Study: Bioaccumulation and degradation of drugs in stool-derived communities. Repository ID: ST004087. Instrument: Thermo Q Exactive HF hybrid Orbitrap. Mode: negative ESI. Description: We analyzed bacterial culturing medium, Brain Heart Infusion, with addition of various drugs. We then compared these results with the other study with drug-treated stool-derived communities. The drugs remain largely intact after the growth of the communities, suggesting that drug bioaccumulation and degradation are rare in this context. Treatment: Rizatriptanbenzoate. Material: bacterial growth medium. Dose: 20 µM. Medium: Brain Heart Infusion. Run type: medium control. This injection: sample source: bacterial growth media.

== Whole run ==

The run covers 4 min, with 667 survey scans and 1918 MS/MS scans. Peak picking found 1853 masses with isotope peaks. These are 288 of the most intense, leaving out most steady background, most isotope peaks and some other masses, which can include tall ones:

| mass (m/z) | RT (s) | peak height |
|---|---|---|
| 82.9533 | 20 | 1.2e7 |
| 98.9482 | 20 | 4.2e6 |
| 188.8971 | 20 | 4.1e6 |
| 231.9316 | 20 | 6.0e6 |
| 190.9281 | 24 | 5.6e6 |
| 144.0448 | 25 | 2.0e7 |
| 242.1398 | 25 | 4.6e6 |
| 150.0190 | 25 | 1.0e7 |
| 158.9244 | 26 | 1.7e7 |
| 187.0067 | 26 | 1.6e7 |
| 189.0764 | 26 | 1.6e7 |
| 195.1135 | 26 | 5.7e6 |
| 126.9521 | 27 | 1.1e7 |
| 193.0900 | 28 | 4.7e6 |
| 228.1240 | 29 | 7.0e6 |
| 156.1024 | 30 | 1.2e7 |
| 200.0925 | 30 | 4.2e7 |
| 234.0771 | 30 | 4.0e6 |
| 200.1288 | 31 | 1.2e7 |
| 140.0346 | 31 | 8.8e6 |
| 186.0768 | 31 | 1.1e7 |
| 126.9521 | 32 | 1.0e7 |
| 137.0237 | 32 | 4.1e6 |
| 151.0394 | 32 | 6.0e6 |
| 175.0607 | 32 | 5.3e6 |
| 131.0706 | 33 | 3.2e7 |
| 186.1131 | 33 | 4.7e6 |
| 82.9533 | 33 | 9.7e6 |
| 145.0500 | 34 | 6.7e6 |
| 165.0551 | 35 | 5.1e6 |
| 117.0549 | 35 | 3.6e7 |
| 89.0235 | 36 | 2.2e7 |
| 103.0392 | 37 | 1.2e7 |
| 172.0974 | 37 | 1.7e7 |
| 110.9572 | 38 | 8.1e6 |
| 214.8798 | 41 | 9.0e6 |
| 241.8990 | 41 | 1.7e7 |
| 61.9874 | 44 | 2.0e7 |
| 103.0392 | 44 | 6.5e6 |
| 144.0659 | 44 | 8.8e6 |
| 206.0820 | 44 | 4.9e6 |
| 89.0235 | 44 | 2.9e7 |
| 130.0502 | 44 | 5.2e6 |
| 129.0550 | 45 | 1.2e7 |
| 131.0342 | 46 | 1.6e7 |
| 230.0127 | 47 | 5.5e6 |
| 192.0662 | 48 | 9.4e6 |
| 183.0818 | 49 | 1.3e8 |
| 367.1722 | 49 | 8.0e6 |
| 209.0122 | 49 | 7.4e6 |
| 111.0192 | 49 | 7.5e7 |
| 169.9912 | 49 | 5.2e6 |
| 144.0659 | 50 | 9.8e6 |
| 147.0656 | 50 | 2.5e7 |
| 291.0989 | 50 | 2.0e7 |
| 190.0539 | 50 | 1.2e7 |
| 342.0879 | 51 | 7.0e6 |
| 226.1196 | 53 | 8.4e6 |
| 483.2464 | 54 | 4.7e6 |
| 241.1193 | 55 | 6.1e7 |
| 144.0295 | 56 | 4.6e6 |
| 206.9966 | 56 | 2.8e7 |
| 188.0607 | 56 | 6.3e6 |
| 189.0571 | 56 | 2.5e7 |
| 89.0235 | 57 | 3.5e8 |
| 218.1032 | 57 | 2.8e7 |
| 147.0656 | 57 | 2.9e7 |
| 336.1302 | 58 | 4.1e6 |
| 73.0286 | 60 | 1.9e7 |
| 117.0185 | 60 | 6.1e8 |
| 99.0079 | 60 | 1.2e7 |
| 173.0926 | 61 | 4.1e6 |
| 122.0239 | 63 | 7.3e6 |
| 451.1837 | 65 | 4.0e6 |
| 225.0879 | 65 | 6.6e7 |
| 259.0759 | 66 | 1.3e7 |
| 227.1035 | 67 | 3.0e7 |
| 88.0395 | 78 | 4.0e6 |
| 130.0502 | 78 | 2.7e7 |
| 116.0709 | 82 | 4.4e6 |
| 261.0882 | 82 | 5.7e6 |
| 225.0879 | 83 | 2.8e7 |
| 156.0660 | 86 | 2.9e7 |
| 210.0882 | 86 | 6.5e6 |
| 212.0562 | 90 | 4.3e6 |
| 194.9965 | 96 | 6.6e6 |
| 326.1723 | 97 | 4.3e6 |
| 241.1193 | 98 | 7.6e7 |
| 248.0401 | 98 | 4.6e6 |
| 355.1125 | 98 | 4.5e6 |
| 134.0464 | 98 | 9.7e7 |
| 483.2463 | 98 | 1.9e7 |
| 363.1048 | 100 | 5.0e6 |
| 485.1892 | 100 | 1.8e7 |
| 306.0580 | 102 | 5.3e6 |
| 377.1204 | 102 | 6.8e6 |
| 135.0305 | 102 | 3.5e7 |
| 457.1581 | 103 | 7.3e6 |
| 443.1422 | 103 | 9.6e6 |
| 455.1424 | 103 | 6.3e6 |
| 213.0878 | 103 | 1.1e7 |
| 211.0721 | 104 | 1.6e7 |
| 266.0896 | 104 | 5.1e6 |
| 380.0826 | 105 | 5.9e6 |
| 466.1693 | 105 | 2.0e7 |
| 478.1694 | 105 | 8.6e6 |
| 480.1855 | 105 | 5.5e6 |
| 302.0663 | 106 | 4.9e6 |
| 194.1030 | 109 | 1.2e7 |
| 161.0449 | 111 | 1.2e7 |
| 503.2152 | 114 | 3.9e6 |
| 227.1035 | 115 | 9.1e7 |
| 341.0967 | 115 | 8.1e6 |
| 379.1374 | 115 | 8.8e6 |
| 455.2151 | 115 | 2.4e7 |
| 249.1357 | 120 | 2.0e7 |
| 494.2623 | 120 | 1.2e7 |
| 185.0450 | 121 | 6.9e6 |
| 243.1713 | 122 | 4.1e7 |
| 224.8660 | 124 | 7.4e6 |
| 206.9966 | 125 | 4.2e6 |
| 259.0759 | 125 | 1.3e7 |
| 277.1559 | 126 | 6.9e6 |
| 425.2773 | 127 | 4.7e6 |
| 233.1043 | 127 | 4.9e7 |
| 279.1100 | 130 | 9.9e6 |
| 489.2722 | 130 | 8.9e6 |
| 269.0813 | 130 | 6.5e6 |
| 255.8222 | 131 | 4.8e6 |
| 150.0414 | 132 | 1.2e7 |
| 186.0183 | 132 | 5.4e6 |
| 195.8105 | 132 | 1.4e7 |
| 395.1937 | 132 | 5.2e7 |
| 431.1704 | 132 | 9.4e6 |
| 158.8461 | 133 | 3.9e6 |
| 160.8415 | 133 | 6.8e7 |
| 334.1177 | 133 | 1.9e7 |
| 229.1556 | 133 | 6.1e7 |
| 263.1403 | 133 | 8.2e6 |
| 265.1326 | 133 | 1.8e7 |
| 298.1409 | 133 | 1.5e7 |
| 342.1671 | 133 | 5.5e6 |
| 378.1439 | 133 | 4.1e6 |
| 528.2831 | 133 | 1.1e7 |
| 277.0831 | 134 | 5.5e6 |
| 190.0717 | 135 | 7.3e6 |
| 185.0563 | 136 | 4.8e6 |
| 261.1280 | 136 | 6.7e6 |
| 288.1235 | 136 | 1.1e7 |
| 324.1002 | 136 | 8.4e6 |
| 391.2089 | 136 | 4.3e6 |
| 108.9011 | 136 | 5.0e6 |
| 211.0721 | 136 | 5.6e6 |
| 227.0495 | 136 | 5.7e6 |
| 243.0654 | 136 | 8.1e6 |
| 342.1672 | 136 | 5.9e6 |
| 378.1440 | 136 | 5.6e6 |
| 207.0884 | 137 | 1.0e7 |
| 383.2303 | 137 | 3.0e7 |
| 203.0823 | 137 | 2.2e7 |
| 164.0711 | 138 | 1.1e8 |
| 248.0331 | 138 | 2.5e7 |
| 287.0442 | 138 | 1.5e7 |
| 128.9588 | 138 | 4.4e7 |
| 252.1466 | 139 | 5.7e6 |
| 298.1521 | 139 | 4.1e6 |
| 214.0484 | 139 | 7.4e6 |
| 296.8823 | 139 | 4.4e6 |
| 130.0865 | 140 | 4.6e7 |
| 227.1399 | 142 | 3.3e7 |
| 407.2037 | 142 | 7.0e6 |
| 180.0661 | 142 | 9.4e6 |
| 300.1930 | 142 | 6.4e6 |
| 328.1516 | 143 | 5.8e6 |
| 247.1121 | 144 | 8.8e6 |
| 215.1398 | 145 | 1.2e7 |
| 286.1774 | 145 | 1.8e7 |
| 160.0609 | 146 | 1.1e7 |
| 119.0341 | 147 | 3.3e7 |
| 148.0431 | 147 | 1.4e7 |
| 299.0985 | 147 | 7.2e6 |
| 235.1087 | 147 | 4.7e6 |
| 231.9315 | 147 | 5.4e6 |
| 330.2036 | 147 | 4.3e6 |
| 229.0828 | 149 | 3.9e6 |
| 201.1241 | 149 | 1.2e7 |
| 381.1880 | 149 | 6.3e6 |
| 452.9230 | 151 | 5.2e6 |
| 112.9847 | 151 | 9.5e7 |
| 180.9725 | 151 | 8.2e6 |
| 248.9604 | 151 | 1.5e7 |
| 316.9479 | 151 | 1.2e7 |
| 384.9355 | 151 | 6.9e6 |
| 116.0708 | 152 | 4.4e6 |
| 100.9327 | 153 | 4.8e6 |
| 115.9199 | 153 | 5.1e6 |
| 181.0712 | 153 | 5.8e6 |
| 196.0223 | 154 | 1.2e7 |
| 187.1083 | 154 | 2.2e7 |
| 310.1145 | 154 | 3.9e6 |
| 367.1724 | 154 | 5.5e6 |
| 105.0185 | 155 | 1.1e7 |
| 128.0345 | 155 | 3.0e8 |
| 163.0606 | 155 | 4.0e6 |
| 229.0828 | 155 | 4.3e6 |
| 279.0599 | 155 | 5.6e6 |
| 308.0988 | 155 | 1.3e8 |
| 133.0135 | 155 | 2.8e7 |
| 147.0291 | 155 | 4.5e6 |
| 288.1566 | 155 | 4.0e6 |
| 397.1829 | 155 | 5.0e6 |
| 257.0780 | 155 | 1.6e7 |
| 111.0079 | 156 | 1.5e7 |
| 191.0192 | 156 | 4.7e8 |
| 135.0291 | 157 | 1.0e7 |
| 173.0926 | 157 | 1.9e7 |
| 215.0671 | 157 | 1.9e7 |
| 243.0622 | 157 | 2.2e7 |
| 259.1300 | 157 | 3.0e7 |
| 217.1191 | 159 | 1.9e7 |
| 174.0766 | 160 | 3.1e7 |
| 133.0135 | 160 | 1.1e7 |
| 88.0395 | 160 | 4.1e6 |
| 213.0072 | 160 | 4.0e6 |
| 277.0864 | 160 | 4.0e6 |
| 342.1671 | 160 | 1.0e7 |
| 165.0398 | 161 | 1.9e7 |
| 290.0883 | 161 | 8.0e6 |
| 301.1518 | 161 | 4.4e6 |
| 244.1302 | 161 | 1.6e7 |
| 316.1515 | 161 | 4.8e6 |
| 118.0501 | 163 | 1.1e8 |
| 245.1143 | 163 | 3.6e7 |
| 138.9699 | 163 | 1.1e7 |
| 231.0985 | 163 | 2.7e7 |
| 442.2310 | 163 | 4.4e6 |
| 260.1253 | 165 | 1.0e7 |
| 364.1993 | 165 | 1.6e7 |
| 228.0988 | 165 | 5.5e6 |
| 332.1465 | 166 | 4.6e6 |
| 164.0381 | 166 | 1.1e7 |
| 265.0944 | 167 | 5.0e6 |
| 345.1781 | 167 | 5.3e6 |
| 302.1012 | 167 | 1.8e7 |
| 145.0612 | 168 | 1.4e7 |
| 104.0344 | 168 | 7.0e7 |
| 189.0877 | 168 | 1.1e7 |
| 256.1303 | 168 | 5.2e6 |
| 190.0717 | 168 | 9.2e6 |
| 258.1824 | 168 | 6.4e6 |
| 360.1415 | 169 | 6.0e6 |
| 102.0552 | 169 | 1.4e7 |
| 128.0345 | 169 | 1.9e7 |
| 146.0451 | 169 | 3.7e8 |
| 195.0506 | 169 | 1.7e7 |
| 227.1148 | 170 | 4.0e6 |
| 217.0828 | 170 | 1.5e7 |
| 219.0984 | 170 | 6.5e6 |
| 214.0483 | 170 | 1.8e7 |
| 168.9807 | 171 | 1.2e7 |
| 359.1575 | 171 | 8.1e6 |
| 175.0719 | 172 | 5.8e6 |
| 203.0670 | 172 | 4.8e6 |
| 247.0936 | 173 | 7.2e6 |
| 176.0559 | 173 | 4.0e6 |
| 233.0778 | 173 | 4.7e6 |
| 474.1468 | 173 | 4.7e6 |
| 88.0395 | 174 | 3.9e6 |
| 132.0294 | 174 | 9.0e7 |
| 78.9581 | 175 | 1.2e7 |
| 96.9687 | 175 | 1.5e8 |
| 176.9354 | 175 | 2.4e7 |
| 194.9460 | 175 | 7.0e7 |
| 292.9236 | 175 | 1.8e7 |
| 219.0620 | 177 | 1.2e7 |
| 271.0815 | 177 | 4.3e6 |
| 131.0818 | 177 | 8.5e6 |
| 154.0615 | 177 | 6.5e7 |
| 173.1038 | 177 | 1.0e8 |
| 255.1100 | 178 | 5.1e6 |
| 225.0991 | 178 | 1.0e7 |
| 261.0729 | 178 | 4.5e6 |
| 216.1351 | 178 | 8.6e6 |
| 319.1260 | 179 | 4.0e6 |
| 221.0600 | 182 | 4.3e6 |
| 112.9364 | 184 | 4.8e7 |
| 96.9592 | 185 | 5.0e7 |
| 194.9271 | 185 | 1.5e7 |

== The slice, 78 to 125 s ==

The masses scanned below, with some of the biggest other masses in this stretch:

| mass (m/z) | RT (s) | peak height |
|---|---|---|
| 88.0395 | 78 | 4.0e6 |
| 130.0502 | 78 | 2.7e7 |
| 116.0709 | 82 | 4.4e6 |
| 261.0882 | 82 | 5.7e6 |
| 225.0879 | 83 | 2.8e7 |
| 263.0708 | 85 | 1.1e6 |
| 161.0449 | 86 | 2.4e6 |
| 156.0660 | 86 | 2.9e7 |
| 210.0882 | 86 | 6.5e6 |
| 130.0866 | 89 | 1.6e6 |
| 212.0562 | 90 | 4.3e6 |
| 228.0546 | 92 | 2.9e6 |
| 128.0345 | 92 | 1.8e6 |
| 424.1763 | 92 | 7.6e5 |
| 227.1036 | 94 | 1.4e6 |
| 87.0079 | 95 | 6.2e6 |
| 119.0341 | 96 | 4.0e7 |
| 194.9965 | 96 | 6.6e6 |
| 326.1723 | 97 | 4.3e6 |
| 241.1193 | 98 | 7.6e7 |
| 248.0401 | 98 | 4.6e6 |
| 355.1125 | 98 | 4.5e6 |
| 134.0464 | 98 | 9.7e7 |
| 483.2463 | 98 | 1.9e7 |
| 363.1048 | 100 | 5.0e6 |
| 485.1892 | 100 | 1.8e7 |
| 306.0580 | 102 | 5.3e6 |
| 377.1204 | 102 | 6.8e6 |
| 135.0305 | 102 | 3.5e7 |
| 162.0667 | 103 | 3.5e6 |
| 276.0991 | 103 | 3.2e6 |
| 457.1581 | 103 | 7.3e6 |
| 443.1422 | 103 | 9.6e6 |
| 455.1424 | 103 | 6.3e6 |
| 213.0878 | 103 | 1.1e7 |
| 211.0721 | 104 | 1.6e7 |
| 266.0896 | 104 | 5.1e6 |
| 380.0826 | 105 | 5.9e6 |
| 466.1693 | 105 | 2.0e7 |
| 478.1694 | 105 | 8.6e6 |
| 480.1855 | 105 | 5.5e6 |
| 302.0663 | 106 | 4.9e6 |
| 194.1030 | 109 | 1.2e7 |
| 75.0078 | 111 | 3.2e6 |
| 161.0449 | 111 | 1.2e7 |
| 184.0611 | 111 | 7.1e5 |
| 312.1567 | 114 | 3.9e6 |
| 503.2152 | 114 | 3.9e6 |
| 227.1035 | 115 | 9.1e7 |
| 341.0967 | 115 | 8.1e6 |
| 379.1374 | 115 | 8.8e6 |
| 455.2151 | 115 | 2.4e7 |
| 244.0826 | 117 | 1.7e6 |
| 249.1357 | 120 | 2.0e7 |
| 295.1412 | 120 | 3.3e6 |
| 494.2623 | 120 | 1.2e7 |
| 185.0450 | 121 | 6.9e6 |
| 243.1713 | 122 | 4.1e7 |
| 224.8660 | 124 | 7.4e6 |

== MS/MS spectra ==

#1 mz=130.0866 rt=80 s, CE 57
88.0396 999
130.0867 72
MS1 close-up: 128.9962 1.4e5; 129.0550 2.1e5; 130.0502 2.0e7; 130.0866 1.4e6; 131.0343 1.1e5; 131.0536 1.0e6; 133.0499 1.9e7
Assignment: Ion C6H12NO2-, likely [M-H]- of C6H13NO2; structure open. The spectrum may be mixed.
Annotated peaks:
130.0867 C6H12NO2- (precursor)
88.0396 C3H6NO2- (C3H6 lost)

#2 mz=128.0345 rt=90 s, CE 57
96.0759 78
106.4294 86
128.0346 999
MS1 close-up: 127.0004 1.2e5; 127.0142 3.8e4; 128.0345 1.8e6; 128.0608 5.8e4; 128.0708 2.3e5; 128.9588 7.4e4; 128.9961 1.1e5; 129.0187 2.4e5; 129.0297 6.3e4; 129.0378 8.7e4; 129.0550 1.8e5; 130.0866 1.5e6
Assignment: Ion formula C5H6NO3-; adduct and structure open. This scan alone may not settle the call.

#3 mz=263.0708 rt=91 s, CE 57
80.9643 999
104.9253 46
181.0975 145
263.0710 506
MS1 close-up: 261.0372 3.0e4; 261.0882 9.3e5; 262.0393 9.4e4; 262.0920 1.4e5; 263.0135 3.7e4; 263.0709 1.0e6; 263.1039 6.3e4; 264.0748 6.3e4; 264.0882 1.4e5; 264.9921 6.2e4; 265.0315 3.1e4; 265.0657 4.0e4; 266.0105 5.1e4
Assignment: Ion formula probably C9H15N2O5S-.
Annotated peaks:
263.0710 C9H15N2O5S- (precursor)
181.0975 C9H13N2O2- (H2O3S lost)
80.9643 HO3S-

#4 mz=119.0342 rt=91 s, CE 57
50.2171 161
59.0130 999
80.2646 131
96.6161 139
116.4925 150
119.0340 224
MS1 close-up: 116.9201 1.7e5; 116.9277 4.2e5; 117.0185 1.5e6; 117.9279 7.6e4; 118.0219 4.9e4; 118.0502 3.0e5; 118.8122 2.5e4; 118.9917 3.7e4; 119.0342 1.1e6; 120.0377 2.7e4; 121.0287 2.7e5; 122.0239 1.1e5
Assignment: Ion formula C4H7O4-; adduct and structure open. This scan alone may not settle the call.
Annotated peaks:
119.0340 C4H7O4- (precursor)
59.0130 C2H3O2- (C2H4O2 lost)

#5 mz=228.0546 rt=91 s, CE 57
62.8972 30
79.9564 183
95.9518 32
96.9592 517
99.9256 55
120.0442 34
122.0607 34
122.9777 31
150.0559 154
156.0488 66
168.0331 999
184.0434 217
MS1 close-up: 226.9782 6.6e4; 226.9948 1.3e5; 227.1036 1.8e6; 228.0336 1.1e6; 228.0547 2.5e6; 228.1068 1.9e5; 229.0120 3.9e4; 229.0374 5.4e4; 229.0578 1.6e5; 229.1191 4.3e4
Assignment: Ion C6H14NO6S-, likely [M+CH3COO]- of C4H11NO4S; structure open. Likely class: Organic sulfuric acids and derivatives.
Chance of each structure for C4H11NO4S [M+CH3COO]-:
[2-(dimethylamino)ethoxy]sulfonic acid, CN(C)CCOS(=O)(=O)O: 0.10
(2-amino-2-methylpropyl) hydrogen sulfate, CC(C)(N)COS(=O)(=O)O: 0.04
2-(ethylamino)ethyl hydrogen sulfate, CCNCCOS(=O)(=O)O: 0.03
not listed: 0.83
Annotated peaks:
168.0331 C4H10NO4S- (C2H4O2 lost)
156.0488 C3H10NO6- (C3H4S lost)
96.9592 HO4S-

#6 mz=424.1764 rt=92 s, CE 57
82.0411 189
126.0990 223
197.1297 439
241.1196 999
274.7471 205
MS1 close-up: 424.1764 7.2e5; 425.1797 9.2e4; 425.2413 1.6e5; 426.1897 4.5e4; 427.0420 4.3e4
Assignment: Ion formula probably C24H26NO6-.
Annotated peaks:
241.1196 C16H17O2-

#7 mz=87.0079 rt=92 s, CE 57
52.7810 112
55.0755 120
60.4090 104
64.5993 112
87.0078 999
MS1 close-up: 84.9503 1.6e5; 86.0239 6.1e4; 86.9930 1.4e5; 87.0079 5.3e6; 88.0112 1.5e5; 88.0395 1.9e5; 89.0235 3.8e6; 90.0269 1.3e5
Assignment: Ion formula probably C3H3O3-. May be an in-source fragment.

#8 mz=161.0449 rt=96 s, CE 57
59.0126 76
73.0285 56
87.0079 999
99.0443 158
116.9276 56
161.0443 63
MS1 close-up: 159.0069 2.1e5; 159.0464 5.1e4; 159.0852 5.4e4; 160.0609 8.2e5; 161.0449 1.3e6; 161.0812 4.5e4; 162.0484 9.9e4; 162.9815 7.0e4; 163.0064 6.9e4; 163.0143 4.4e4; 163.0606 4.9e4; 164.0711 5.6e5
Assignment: Ion formula C6H9O5-; adduct and structure open.
Annotated peaks:
161.0443 C6H9O5- (precursor)
99.0443 C5H7O2- (CH2O3 lost)
87.0079 C3H3O3- (C3H6O2 lost)
73.0285 C3H5O2- (C3H4O3 lost)
59.0126 C2H3O2-

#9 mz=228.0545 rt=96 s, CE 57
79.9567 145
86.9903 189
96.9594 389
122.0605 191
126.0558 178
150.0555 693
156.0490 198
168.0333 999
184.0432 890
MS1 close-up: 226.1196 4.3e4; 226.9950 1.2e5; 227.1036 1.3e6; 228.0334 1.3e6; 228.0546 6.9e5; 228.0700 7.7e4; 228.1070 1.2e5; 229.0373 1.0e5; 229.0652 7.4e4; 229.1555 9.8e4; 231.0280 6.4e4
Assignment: Ion C6H14NO6S-, likely [M+CH3COO]- of C4H11NO4S; structure open. Likely class: Organic sulfuric acids and derivatives. This ion alone may not settle the call.
Annotated peaks:
168.0333 C4H10NO4S- (C2H4O2 lost)
156.0490 C3H10NO6- (C3H4S lost)
126.0558 C6H8NO2-
96.9594 HO4S-
86.9903 C3H3OS-

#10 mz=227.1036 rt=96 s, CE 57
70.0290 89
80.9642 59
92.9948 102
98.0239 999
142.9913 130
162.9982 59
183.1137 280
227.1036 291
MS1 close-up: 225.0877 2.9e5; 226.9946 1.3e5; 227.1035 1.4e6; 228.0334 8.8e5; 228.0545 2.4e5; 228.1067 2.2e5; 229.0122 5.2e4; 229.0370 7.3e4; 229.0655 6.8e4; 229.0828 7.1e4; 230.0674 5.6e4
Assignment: Ion formula C10H15N2O4-; adduct and structure open.
Annotated peaks:
227.1036 C10H15N2O4- (precursor)
183.1137 C9H15N2O2- (CO2 lost)
98.0239 C4H4NO2-
70.0290 C3H4NO-

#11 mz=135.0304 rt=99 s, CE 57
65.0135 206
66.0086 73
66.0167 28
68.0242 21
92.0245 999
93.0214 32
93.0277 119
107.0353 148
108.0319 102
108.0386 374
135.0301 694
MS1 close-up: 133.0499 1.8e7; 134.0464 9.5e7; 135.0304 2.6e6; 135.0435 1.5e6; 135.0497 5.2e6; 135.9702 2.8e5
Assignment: Ion formula C5H3N4O-; adduct and structure open.
Annotated peaks:
135.0301 C5H3N4O- (precursor)
107.0353 C4H3N4- (CO lost)
92.0245 C4H2N3- (HNCO lost)
65.0135 C3HN2- (C2H2N2O lost)

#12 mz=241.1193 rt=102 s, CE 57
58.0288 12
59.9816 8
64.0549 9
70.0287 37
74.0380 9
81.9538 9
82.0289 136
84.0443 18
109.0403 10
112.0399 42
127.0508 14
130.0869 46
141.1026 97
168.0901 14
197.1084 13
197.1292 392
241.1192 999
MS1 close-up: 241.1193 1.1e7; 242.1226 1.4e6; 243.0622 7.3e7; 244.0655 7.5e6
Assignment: Ion formula C11H17N2O4-; adduct and structure open.
Annotated peaks:
241.1192 C11H17N2O4- (precursor)
197.1292 C10H17N2O2- (CO2 lost)
141.1026 C7H13N2O-
130.0869 C6H12NO2-
112.0399 C5H6NO2-
84.0443 C4H6NO-
82.0289 C4H4NO-
70.0287 C3H4NO-

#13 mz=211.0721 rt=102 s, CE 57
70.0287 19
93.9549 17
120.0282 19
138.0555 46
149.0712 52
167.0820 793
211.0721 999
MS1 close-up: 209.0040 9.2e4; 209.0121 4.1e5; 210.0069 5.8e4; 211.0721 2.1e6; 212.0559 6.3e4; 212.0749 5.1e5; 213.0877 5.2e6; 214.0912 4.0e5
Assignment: Ion formula C9H11N2O4-; adduct and structure open.
Annotated peaks:
211.0721 C9H11N2O4- (precursor)
167.0820 C8H11N2O2- (CO2 lost)
149.0712 C8H9N2O- (CH2O3 lost)
138.0555 C7H8NO2- (C2H3NO2 lost)

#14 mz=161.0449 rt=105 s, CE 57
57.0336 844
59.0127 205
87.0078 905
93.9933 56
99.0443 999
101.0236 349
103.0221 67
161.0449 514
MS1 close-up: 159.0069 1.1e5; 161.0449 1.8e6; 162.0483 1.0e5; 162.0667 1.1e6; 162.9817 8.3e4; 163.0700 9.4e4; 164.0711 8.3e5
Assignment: Ion formula C6H9O5-; adduct and structure open.
Annotated peaks:
161.0449 C6H9O5- (precursor)
101.0236 C4H5O3- (C2H4O2 lost)
99.0443 C5H7O2- (CH2O3 lost)
87.0078 C3H3O3- (C3H6O2 lost)
59.0127 C2H3O2-
57.0336 C3H5O-

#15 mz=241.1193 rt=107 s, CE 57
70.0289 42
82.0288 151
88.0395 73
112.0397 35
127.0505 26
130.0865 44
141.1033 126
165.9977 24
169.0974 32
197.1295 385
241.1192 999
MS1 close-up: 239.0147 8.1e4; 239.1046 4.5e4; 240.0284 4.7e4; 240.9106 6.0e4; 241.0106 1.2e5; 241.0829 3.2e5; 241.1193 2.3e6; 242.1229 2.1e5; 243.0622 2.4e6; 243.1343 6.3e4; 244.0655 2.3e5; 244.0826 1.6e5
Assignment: Ion formula C11H17N2O4-; adduct and structure open. Likely class: Carboxylic acids and derivatives.
Annotated peaks:
241.1192 C11H17N2O4- (precursor)
197.1295 C10H17N2O2- (CO2 lost)
169.0974 C8H13N2O2- (C3H4O2 lost)
141.1033 C7H13N2O-
130.0865 C6H12NO2-
127.0505 C5H7N2O2-
112.0397 C5H6NO2-
88.0395 C3H6NO2-
82.0288 C4H4NO-
70.0289 C3H4NO-

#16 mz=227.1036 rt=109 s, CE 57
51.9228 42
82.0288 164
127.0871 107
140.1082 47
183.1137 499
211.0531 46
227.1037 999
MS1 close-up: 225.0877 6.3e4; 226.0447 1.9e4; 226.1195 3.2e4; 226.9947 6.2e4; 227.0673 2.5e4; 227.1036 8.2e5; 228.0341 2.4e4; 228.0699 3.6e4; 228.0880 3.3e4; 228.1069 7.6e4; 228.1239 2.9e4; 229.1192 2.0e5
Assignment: Ion formula C10H15N2O4-; adduct and structure open. Likely class: Carboxylic acids and derivatives.
Annotated peaks:
227.1037 C10H15N2O4- (precursor)
183.1137 C9H15N2O2- (CO2 lost)
140.1082 C8H14NO- (C2HNO3 lost)
127.0871 C6H11N2O-
82.0288 C4H4NO-

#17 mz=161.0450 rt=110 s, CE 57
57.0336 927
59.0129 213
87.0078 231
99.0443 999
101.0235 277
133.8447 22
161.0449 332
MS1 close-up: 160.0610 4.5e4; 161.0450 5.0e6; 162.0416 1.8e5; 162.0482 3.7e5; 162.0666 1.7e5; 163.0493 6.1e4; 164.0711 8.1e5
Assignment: Ion formula C6H9O5-; adduct and structure open.
Annotated peaks:
161.0449 C6H9O5- (precursor)
101.0235 C4H5O3- (C2H4O2 lost)
99.0443 C5H7O2- (CH2O3 lost)
87.0078 C3H3O3- (C3H6O2 lost)
59.0129 C2H3O2-
57.0336 C3H5O-

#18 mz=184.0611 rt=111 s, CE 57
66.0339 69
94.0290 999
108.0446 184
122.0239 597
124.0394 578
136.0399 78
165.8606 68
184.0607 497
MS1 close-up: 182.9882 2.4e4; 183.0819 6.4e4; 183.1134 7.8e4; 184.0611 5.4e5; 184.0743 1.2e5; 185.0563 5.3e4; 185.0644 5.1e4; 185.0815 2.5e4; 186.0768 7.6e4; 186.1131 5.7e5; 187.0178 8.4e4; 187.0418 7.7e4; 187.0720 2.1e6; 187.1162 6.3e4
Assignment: Ion formula C8H10NO4-; adduct and structure open.
Annotated peaks:
184.0607 C8H10NO4- (precursor)
136.0399 C7H6NO2- (CH4O2 lost)
124.0394 C6H6NO2- (C2H4O2 lost)
122.0239 C6H4NO2- (C2H6O2 lost)
108.0446 C6H6NO- (C2H4O3 lost)
94.0290 C5H4NO- (C3H6O3 lost)
66.0339 C4H4N-

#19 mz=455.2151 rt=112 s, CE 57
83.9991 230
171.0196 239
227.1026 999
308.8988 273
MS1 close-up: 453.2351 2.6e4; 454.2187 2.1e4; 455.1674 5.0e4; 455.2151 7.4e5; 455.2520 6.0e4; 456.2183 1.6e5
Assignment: Comes out with scan 16, and together they fit one molecule, C10H16N2O4, as [M-H]- there and [2M-H]- here. So this ion is probably C20H31N4O8-.
Annotated peaks:
227.1026 C10H15N2O4-

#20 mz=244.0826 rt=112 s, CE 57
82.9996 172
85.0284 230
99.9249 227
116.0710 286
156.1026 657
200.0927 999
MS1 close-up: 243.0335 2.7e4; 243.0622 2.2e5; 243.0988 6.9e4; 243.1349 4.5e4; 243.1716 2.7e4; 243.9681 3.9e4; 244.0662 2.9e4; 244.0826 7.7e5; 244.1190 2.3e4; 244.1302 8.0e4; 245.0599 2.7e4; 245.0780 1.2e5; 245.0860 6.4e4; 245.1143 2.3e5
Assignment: Ion C10H14NO6-, likely [M-H]- of C10H15NO6; structure open. Likely class: Carboxylic acids and derivatives.
Annotated peaks:
200.0927 C9H14NO4- (CO2 lost)
156.1026 C8H14NO2- (C2O4 lost)
116.0710 C5H10NO2-
85.0284 C4H5O2-

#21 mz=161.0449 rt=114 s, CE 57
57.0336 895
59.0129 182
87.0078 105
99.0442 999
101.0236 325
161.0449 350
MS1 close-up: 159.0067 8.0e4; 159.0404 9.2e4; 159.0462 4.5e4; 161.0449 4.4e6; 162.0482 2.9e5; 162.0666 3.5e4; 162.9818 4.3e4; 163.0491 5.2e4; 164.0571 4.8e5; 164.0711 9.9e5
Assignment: Ion formula C6H9O5-; adduct and structure open. Likely class: Fatty Acyls.
Annotated peaks:
161.0449 C6H9O5- (precursor)
101.0236 C4H5O3- (C2H4O2 lost)
99.0442 C5H7O2- (CH2O3 lost)
87.0078 C3H3O3- (C3H6O2 lost)
59.0129 C2H3O2-
57.0336 C3H5O-

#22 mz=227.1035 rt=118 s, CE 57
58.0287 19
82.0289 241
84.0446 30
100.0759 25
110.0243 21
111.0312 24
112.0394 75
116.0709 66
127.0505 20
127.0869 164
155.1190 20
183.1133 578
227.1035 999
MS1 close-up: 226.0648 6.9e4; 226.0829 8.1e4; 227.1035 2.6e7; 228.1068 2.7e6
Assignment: Ion formula C10H15N2O4-; adduct and structure open.
Annotated peaks:
227.1035 C10H15N2O4- (precursor)
183.1133 C9H15N2O2- (CO2 lost)
127.0869 C6H11N2O-
116.0709 C5H10NO2-
112.0394 C5H6NO2-
100.0759 C5H10NO-
84.0446 C4H6NO-
82.0289 C4H4NO-

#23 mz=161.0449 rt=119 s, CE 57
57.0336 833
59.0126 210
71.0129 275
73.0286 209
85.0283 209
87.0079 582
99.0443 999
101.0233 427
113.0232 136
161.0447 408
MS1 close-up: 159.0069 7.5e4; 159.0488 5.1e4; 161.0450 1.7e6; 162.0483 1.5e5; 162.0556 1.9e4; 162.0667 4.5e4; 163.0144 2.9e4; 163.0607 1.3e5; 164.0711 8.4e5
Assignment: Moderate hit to Meglutol, CC(O)(CC(=O)O)CC(=O)O; C6H10O5 as [M-H]-. The formula is firmer than the structure. Class: Fatty Acyls.
Annotated peaks:
161.0447 C6H9O5- (precursor)
101.0233 C4H5O3- (C2H4O2 lost)
99.0443 C5H7O2- (CH2O3 lost)
73.0286 C3H5O2- (C3H4O3 lost)
59.0126 C2H3O2-
57.0336 C3H5O-

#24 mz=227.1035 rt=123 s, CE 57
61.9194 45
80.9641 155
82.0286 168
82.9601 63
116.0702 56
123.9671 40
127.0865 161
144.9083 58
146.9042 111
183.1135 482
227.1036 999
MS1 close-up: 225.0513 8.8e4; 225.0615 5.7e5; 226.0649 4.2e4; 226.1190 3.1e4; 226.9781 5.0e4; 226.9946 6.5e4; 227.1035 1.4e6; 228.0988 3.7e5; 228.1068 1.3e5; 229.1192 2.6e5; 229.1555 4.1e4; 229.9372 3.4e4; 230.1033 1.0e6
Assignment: Ion formula C10H15N2O4-; adduct and structure open. Likely class: Carboxylic acids and derivatives.
Annotated peaks:
227.1036 C10H15N2O4- (precursor)
183.1135 C9H15N2O2- (CO2 lost)
127.0865 C6H11N2O-
116.0702 C5H10NO2-
82.0286 C4H4NO-

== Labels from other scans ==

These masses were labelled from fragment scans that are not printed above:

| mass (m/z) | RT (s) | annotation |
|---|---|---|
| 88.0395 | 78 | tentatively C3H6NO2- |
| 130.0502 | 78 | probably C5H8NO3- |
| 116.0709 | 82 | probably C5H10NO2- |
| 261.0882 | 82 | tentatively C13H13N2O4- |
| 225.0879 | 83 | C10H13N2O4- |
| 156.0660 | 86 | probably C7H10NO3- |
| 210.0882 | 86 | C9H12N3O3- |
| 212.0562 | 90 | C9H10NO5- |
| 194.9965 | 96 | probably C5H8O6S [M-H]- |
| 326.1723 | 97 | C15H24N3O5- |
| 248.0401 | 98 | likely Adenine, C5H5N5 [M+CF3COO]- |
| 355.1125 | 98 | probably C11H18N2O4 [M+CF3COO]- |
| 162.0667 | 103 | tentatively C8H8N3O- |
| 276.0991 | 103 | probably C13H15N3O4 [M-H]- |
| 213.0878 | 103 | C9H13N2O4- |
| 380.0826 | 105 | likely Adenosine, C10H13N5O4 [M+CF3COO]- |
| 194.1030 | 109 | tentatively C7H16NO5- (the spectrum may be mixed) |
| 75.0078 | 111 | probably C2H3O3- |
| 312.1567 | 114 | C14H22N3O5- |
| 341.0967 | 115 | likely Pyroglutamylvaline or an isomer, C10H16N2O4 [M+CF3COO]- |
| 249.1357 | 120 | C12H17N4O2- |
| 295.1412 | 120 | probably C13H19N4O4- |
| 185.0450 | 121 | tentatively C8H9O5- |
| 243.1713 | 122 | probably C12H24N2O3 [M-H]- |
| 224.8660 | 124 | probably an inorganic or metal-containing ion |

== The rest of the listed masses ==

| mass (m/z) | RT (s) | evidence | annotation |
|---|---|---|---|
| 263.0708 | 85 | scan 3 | tentatively C9H15N2O5S- |
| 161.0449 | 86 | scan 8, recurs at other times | C6H9O5- (perhaps background, or a peak's tail) |
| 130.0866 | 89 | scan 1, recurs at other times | probably C6H13NO2 [M-H]- (the spectrum may be mixed) (perhaps background, or a peak's tail) |
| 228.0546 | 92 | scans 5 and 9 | probably C4H11NO4S [M+CH3COO]- |
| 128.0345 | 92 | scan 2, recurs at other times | probably C5H6NO3- (perhaps background, or a peak's tail) |
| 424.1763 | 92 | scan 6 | tentatively C24H26NO6- |
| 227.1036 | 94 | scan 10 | C10H15N2O4- |
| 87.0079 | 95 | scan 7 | tentatively C3H3O3- |
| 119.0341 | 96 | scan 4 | probably C4H7O4- |
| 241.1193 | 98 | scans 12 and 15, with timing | probably [M-H]- of the molecule that gives 355.1125 (C11H18N2O4) |
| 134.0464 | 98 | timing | probably [M-H]- of the molecule that gives 248.0401 (likely Adenine) |
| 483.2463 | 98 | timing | probably [2M-H]- of the molecule that gives 355.1125 (C11H18N2O4) |
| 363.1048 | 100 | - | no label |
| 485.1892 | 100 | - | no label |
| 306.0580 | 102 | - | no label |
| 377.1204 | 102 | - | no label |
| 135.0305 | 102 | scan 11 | C5H3N4O- |
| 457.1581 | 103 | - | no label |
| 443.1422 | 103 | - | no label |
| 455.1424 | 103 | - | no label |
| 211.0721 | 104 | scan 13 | C9H11N2O4- |
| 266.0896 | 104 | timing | probably [M-H]- of the molecule that gives 380.0826 (likely Adenosine) |
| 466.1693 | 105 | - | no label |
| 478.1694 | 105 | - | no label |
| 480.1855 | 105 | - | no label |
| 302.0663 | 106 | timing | probably [M+Cl]- of the molecule that gives 380.0826 (likely Adenosine) |
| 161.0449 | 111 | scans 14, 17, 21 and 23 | tentatively Meglutol or an isomer, C6H10O5 [M-H]- |
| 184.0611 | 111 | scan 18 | C8H10NO4- |
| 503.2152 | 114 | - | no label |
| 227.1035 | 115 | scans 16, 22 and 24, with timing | probably [M-H]- of the molecule that gives 341.0967 (likely Pyroglutamylvaline or an isomer) |
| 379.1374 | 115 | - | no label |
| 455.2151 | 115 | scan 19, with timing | probably [2M-H]- of the molecule that gives 341.0967 (likely Pyroglutamylvaline or an isomer) |
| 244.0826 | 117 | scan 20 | probably C10H15NO6 [M-H]- |
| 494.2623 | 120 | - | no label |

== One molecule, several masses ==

- At 98 s, 2 masses probably come from one molecule, likely Adenine (C5H5N5): 248.0401 [M+CF3COO]- and 134.0464 [M-H]-.
- At 98 s, 3 masses probably come from one molecule, C11H18N2O4: 355.1125 [M+CF3COO]-, 241.1193 [M-H]- and 483.2463 [2M-H]-.
- At 105 s, 3 masses probably come from one molecule, likely Adenosine (C10H13N5O4): 380.0826 [M+CF3COO]-, 266.0896 [M-H]- and 302.0663 [M+Cl]-.
- At 115 s, 3 masses probably come from one molecule, likely Pyroglutamylvaline or an isomer (C10H16N2O4): 341.0967 [M+CF3COO]-, 227.1035 [M-H]- and 455.2151 [2M-H]-.